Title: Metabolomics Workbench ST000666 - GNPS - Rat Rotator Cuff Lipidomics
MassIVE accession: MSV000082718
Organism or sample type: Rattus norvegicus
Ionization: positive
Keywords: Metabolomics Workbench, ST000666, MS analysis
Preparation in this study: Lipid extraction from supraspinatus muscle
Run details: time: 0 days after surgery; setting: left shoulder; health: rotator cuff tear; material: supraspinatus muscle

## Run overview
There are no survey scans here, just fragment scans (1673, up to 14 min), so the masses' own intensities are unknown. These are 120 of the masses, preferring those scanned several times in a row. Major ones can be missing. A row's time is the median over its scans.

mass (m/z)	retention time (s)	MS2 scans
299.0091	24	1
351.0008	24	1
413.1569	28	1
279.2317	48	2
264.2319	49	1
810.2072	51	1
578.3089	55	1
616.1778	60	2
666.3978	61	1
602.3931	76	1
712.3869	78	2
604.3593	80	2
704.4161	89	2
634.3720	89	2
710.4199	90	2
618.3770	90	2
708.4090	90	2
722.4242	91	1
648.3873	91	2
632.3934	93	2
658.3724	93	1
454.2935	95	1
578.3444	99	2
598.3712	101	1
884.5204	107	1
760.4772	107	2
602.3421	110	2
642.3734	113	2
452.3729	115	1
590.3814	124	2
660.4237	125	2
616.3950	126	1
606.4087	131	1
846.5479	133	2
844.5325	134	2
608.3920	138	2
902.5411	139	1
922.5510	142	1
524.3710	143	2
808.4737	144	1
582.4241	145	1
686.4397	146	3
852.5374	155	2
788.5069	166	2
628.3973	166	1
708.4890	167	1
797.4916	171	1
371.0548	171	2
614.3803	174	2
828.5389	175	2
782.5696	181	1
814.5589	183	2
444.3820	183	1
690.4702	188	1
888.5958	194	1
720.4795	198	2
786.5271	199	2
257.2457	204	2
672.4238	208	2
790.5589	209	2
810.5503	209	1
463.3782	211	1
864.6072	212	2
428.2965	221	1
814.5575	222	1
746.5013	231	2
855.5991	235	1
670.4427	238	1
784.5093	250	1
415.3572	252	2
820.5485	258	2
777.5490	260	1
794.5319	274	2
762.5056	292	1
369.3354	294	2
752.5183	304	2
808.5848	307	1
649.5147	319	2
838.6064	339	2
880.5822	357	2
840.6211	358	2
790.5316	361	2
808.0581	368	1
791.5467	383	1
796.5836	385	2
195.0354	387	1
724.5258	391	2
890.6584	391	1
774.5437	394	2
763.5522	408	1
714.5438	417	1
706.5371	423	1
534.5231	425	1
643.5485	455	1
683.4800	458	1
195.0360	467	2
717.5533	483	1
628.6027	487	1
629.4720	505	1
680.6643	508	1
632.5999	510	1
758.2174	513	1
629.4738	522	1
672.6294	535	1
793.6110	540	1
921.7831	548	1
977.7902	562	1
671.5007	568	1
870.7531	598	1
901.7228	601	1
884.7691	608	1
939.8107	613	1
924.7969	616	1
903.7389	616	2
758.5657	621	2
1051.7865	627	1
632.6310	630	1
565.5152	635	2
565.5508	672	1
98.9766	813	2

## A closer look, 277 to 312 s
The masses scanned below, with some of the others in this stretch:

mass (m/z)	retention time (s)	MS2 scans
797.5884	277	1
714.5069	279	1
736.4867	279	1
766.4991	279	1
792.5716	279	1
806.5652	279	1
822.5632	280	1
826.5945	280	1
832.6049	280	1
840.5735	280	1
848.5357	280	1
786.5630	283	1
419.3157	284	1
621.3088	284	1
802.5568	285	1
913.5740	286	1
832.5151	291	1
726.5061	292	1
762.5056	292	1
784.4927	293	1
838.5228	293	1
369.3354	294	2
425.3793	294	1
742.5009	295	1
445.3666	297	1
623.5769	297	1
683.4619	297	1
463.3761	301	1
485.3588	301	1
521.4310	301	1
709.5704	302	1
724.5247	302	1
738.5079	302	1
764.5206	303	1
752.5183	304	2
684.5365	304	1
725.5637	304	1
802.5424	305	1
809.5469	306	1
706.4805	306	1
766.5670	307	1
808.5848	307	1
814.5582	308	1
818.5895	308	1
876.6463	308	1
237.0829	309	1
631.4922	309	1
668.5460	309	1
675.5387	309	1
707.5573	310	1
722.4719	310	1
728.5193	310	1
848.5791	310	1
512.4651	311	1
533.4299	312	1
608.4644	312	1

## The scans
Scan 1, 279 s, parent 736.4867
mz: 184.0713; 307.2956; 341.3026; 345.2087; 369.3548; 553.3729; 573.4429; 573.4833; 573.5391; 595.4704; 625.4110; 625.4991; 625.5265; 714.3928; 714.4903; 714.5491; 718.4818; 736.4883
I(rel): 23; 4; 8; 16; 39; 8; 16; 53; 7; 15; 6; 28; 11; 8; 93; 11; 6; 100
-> Ion formula probably C39H72NNaO8P+.

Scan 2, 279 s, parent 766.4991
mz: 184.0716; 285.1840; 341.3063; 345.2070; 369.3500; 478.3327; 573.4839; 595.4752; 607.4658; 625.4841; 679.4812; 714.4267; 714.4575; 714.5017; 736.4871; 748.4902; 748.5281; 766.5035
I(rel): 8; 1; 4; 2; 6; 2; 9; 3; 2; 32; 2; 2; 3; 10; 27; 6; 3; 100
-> Mass differences fit H2O to 748.4902, C2H8NO4P to 625.4841.

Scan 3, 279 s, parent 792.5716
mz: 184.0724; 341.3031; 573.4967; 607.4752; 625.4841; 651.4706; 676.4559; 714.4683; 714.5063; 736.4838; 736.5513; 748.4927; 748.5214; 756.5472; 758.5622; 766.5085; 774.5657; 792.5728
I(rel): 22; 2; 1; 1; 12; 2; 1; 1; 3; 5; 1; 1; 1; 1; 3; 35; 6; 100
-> Ion formula probably C42H83NO10P+. Estimated probability 0.84. Class: Glycerophospholipids.
Fragment ions:
714.5063 C39H73NO8P+
774.5657 C42H81NO9P+ loss of H2O
792.5728 C42H83NO10P+ precursor

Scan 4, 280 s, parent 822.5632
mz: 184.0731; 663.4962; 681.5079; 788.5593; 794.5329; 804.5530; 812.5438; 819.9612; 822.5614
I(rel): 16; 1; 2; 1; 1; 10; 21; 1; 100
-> Ion formula probably C46H81NO9P+. Estimated probability 0.70.
Fragment ions:
804.5530 C46H79NO8P+ loss of H2O
822.5614 C46H81NO9P+ precursor

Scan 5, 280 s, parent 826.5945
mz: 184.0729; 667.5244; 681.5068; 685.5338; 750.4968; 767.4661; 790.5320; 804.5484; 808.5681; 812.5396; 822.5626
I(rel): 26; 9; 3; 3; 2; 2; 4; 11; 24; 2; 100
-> Ion formula probably C46H85NO9P+.

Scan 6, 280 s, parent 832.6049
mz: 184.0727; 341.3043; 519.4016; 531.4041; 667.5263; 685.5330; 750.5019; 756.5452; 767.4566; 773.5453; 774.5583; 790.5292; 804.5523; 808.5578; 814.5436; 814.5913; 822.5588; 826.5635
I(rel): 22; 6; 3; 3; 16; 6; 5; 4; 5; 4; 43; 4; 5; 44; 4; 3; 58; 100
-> Ion formula probably C45H87NO10P+.

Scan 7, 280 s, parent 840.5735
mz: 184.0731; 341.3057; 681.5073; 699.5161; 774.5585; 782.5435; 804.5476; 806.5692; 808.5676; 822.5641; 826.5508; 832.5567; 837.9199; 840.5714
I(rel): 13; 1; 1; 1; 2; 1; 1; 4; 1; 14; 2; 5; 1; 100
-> Ion formula probably C46H83NO10P+. Estimated probability 0.84.
Fragment ions:
341.3057 C21H41O3+
822.5641 C46H81NO9P+ loss of H2O
840.5714 C46H83NO10P+ precursor

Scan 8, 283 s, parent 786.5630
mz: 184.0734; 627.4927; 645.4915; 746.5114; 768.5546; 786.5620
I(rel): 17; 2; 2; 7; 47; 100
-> Ion formula probably C43H81NO9P+.
Fragment ions:
768.5546 C43H79NO8P+ loss of H2O
786.5620 C43H81NO9P+ precursor

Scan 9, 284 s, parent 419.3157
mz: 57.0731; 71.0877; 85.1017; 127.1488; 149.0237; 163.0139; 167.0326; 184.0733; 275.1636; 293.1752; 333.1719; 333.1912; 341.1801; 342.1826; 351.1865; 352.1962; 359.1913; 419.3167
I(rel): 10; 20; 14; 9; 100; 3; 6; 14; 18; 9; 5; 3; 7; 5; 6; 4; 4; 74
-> Likely formula C26H42O4 ([M+H]+, ion C26H43O4+). A better scan would help confirm this. Estimated probability 0.72.
Fragment ions:
85.1017 C6H13+
127.1488 C9H19+
149.0237 C8H5O3+
275.1636 C17H23O3+
293.1752 C17H25O4+
419.3167 C26H43O4+ precursor

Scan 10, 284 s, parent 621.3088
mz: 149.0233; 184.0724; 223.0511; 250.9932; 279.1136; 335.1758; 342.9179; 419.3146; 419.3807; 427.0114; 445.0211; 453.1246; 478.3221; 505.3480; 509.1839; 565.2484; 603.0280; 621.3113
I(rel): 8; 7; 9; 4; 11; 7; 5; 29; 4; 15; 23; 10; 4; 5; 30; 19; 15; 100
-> Likely formula C33H50O7P2 ([M+H]+, ion C33H51O7P2+). A better scan would help confirm this. Estimated probability 0.89.
Fragment ions:
149.0233 C8H5O3+
223.0511 C11H12O3P+
419.3146 C26H43O4+
453.1246 C21H27O7P2+
478.3221 C28H47O4P+•
509.1839 C25H35O7P2+
565.2484 C29H43O7P2+ loss of C4H8
621.3113 C33H51O7P2+ precursor
Possible structures for C33H50O7P2 [M+H]+ (probability):
CC(C)(C)c1ccc(OP2OCC3(CO2)COP(=O)(Oc2ccc(C(C)(C)C)cc2C(C)(C)C)OC3)c(C(C)(C)C)c1, p=0.29
CC(C)(C)c1ccc(OP2(=O)OCC3(CO2)COP(=O)(c2ccc(C(C)(C)C)cc2C(C)(C)C)OC3)c(C(C)(C)C)c1 (in silico), p=0.03
not listed, p=0.68

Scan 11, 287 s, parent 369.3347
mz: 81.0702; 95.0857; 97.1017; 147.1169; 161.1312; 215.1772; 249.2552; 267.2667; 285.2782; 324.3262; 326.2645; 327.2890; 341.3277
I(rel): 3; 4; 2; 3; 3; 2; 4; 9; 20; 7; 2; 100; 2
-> Mass differences fit C3H6 to 327.2890. Formula candidates: C23H45O3+ 0.76. The first would be C23H44O3 as [M+H]+. Assuming C23H45O3+: peaks explained: 327.2890 C20H39O3+, 285.2782 C18H37O2+, 95.0857 C7H11+.

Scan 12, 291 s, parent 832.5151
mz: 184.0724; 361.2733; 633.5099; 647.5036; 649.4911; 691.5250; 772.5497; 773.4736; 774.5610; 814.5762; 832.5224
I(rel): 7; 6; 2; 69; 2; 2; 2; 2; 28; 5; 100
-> Lipid: PS 40:8 (C46H74NO10P, [M+H]+).
Fragment ions:
361.2733 C23H37O3+
832.5224 C46H75NO10P+ precursor

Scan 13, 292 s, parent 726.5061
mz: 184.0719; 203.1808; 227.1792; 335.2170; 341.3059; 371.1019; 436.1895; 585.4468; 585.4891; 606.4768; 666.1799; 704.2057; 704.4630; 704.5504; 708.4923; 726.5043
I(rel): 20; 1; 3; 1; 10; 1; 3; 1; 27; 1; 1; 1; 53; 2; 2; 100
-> Ion formula C40H73NO8P+; adduct and structure open.

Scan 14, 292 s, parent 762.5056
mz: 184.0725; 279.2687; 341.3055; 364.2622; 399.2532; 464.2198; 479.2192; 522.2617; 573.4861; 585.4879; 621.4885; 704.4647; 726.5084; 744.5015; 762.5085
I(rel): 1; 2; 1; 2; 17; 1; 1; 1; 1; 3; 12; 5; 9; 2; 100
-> Ion formula probably C43H73NO8P+. Estimated probability 0.85.
Fragment ions:
279.2687 C19H35O+
341.3055 C21H41O3+
399.2532 C25H35O4+
522.2617 C27H41NO7P+
573.4861 C37H65O4+
585.4879 C38H65O4+
621.4885 C41H65O4+
704.4647 C40H67NO7P+ loss of C3H6O
762.5085 C43H73NO8P+ precursor

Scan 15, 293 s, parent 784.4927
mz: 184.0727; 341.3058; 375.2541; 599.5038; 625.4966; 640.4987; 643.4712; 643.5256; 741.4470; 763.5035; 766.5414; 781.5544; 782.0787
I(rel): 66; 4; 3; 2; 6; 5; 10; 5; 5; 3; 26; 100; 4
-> Precursor ion composition C45H71NO8P+; no structure assigned.
Fragment ions:
625.4966 C44H65O2+
643.4712 C43H63O4+
741.4470 C43H66O8P+ loss of C2H5N

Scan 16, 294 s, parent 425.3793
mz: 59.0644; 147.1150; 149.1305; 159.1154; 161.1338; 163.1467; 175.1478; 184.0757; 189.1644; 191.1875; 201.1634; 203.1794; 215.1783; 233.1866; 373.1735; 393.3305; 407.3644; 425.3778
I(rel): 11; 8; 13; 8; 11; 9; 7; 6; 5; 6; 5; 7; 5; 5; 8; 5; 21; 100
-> No confident match or formula.

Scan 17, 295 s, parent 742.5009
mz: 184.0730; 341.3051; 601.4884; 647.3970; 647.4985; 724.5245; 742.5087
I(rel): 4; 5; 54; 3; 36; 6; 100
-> Formula candidates: C40H73NO9P+ 0.57. The first would be C40H72NO9P as [M+H]+.

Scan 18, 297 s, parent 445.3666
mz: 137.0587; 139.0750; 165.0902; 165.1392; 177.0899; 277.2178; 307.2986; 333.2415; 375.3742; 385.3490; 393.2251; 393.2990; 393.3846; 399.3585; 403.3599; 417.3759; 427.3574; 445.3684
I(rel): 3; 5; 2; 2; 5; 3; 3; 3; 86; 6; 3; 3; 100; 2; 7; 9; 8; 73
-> Ion formula probably C29H49O3+. A better scan would help confirm this. Some main peaks are unassigned, so the spectrum may be mixed.

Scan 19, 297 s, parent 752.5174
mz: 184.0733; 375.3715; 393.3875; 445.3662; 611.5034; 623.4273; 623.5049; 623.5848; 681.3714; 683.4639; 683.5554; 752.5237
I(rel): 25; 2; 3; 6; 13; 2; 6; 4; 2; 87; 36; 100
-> Ion formula probably C42H75NO8P+. A better scan would help confirm this. Estimated probability 0.73.
Fragment ions:
445.3662 C29H49O3+
611.5034 C40H67O4+
683.4639 C38H68O8P+ loss of C4H7N
752.5237 C42H75NO8P+ precursor

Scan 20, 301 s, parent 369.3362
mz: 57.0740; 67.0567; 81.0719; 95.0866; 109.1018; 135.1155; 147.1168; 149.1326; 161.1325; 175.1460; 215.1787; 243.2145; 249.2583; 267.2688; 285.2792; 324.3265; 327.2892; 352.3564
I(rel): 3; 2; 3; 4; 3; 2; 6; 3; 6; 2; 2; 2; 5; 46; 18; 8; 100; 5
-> Mass differences fit C3H6 to 327.2892. Formula candidates: C23H45O3+ 0.70. The first would be C23H44O3 as [M+H]+. Assuming C23H45O3+: fragments: 327.2892 C20H39O3+, 285.2792 C18H37O2+, 267.2688 C18H35O+, 249.2583 C18H33+, 161.1325 C12H17+, 147.1168 C11H15+.

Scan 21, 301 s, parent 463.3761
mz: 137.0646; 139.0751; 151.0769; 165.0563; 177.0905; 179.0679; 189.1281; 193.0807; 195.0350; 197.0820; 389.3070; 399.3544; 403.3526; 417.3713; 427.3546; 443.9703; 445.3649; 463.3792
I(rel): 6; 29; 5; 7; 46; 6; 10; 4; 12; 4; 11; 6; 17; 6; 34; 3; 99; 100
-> Ion formula probably C29H51O4+. A better scan would help confirm this.

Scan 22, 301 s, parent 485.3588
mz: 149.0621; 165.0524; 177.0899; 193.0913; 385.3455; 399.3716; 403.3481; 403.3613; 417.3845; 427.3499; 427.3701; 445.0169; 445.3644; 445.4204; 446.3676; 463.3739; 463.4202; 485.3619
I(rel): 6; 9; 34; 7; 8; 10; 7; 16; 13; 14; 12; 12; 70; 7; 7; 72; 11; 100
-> Ion formula C29H50NaO4+; adduct and structure open. Another ion of the same compound would help confirm this.

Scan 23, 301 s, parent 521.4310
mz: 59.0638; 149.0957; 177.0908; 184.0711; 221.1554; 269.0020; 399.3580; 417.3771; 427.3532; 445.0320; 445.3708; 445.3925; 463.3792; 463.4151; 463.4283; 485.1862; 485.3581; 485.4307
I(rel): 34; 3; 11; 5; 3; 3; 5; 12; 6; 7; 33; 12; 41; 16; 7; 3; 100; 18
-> Ion formula probably C31H57N2O4+. Another ion of the same compound would help confirm this.

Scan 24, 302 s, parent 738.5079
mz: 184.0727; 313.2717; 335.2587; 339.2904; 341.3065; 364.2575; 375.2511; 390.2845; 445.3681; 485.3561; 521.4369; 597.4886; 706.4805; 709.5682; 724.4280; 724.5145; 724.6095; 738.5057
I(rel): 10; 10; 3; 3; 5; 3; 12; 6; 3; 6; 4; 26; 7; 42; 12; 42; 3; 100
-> Ion formula probably C41H73NO8P+.

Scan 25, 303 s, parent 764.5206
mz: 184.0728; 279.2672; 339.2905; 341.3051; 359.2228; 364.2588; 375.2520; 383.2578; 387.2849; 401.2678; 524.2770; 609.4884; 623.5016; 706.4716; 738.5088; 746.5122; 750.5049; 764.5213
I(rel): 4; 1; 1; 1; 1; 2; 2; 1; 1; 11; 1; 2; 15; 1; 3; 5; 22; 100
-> Ion formula C43H75NO8P+; adduct and structure open. Estimated probability 0.98. Class: Glycerophospholipids.
Fragment ions:
279.2672 C19H35O+
359.2228 C22H31O4+
375.2520 C23H35O4+
524.2770 C27H43NO7P+
738.5088 C41H73NO8P+ loss of C2H2
746.5122 C43H73NO7P+ loss of H2O
750.5049 C42H73NO8P+ loss of CH2
764.5213 C43H75NO8P+ precursor

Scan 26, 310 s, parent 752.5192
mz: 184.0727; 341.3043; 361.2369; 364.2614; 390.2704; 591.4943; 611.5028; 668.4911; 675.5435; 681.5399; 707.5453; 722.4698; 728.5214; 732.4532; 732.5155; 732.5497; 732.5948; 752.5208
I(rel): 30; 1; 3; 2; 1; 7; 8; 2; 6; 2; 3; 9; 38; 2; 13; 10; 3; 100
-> Ion formula probably C42H75NO8P+.

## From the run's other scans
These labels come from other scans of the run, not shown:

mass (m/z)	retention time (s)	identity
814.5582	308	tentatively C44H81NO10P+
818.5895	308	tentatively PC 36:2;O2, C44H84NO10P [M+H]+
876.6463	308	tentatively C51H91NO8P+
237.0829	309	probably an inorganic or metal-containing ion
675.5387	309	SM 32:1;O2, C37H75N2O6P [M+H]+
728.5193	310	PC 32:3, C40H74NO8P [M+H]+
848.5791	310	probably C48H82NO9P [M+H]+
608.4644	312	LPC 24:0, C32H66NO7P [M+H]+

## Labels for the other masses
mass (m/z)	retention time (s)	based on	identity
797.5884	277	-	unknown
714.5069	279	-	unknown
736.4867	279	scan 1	tentatively C39H72NNaO8P+
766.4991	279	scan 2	unknown
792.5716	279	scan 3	tentatively C42H83NO10P+
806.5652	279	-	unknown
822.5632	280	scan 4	tentatively C46H81NO9P+
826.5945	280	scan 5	tentatively C46H85NO9P+
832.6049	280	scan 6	tentatively C45H87NO10P+
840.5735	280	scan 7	tentatively C46H83NO10P+
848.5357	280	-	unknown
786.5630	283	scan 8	tentatively C43H81NO9P+
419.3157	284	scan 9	probably C26H42O4 [M+H]+
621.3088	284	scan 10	probably C33H50O7P2 [M+H]+
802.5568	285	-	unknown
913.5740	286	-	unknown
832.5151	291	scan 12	PS 40:8, C46H74NO10P [M+H]+
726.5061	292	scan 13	probably C40H73NO8P+
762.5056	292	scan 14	tentatively C43H73NO8P+
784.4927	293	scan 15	C45H71NO8P+
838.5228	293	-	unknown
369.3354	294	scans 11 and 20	unknown
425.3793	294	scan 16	unknown
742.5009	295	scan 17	unknown
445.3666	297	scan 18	tentatively C29H49O3+ (the spectrum may be mixed)
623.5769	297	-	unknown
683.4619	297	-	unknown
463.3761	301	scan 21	tentatively C29H51O4+
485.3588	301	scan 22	probably C29H50NaO4+
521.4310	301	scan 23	tentatively C31H57N2O4+
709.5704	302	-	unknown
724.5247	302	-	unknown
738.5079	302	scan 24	tentatively C41H73NO8P+
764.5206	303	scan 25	C43H75NO8P+
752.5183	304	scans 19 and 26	tentatively C42H75NO8P+
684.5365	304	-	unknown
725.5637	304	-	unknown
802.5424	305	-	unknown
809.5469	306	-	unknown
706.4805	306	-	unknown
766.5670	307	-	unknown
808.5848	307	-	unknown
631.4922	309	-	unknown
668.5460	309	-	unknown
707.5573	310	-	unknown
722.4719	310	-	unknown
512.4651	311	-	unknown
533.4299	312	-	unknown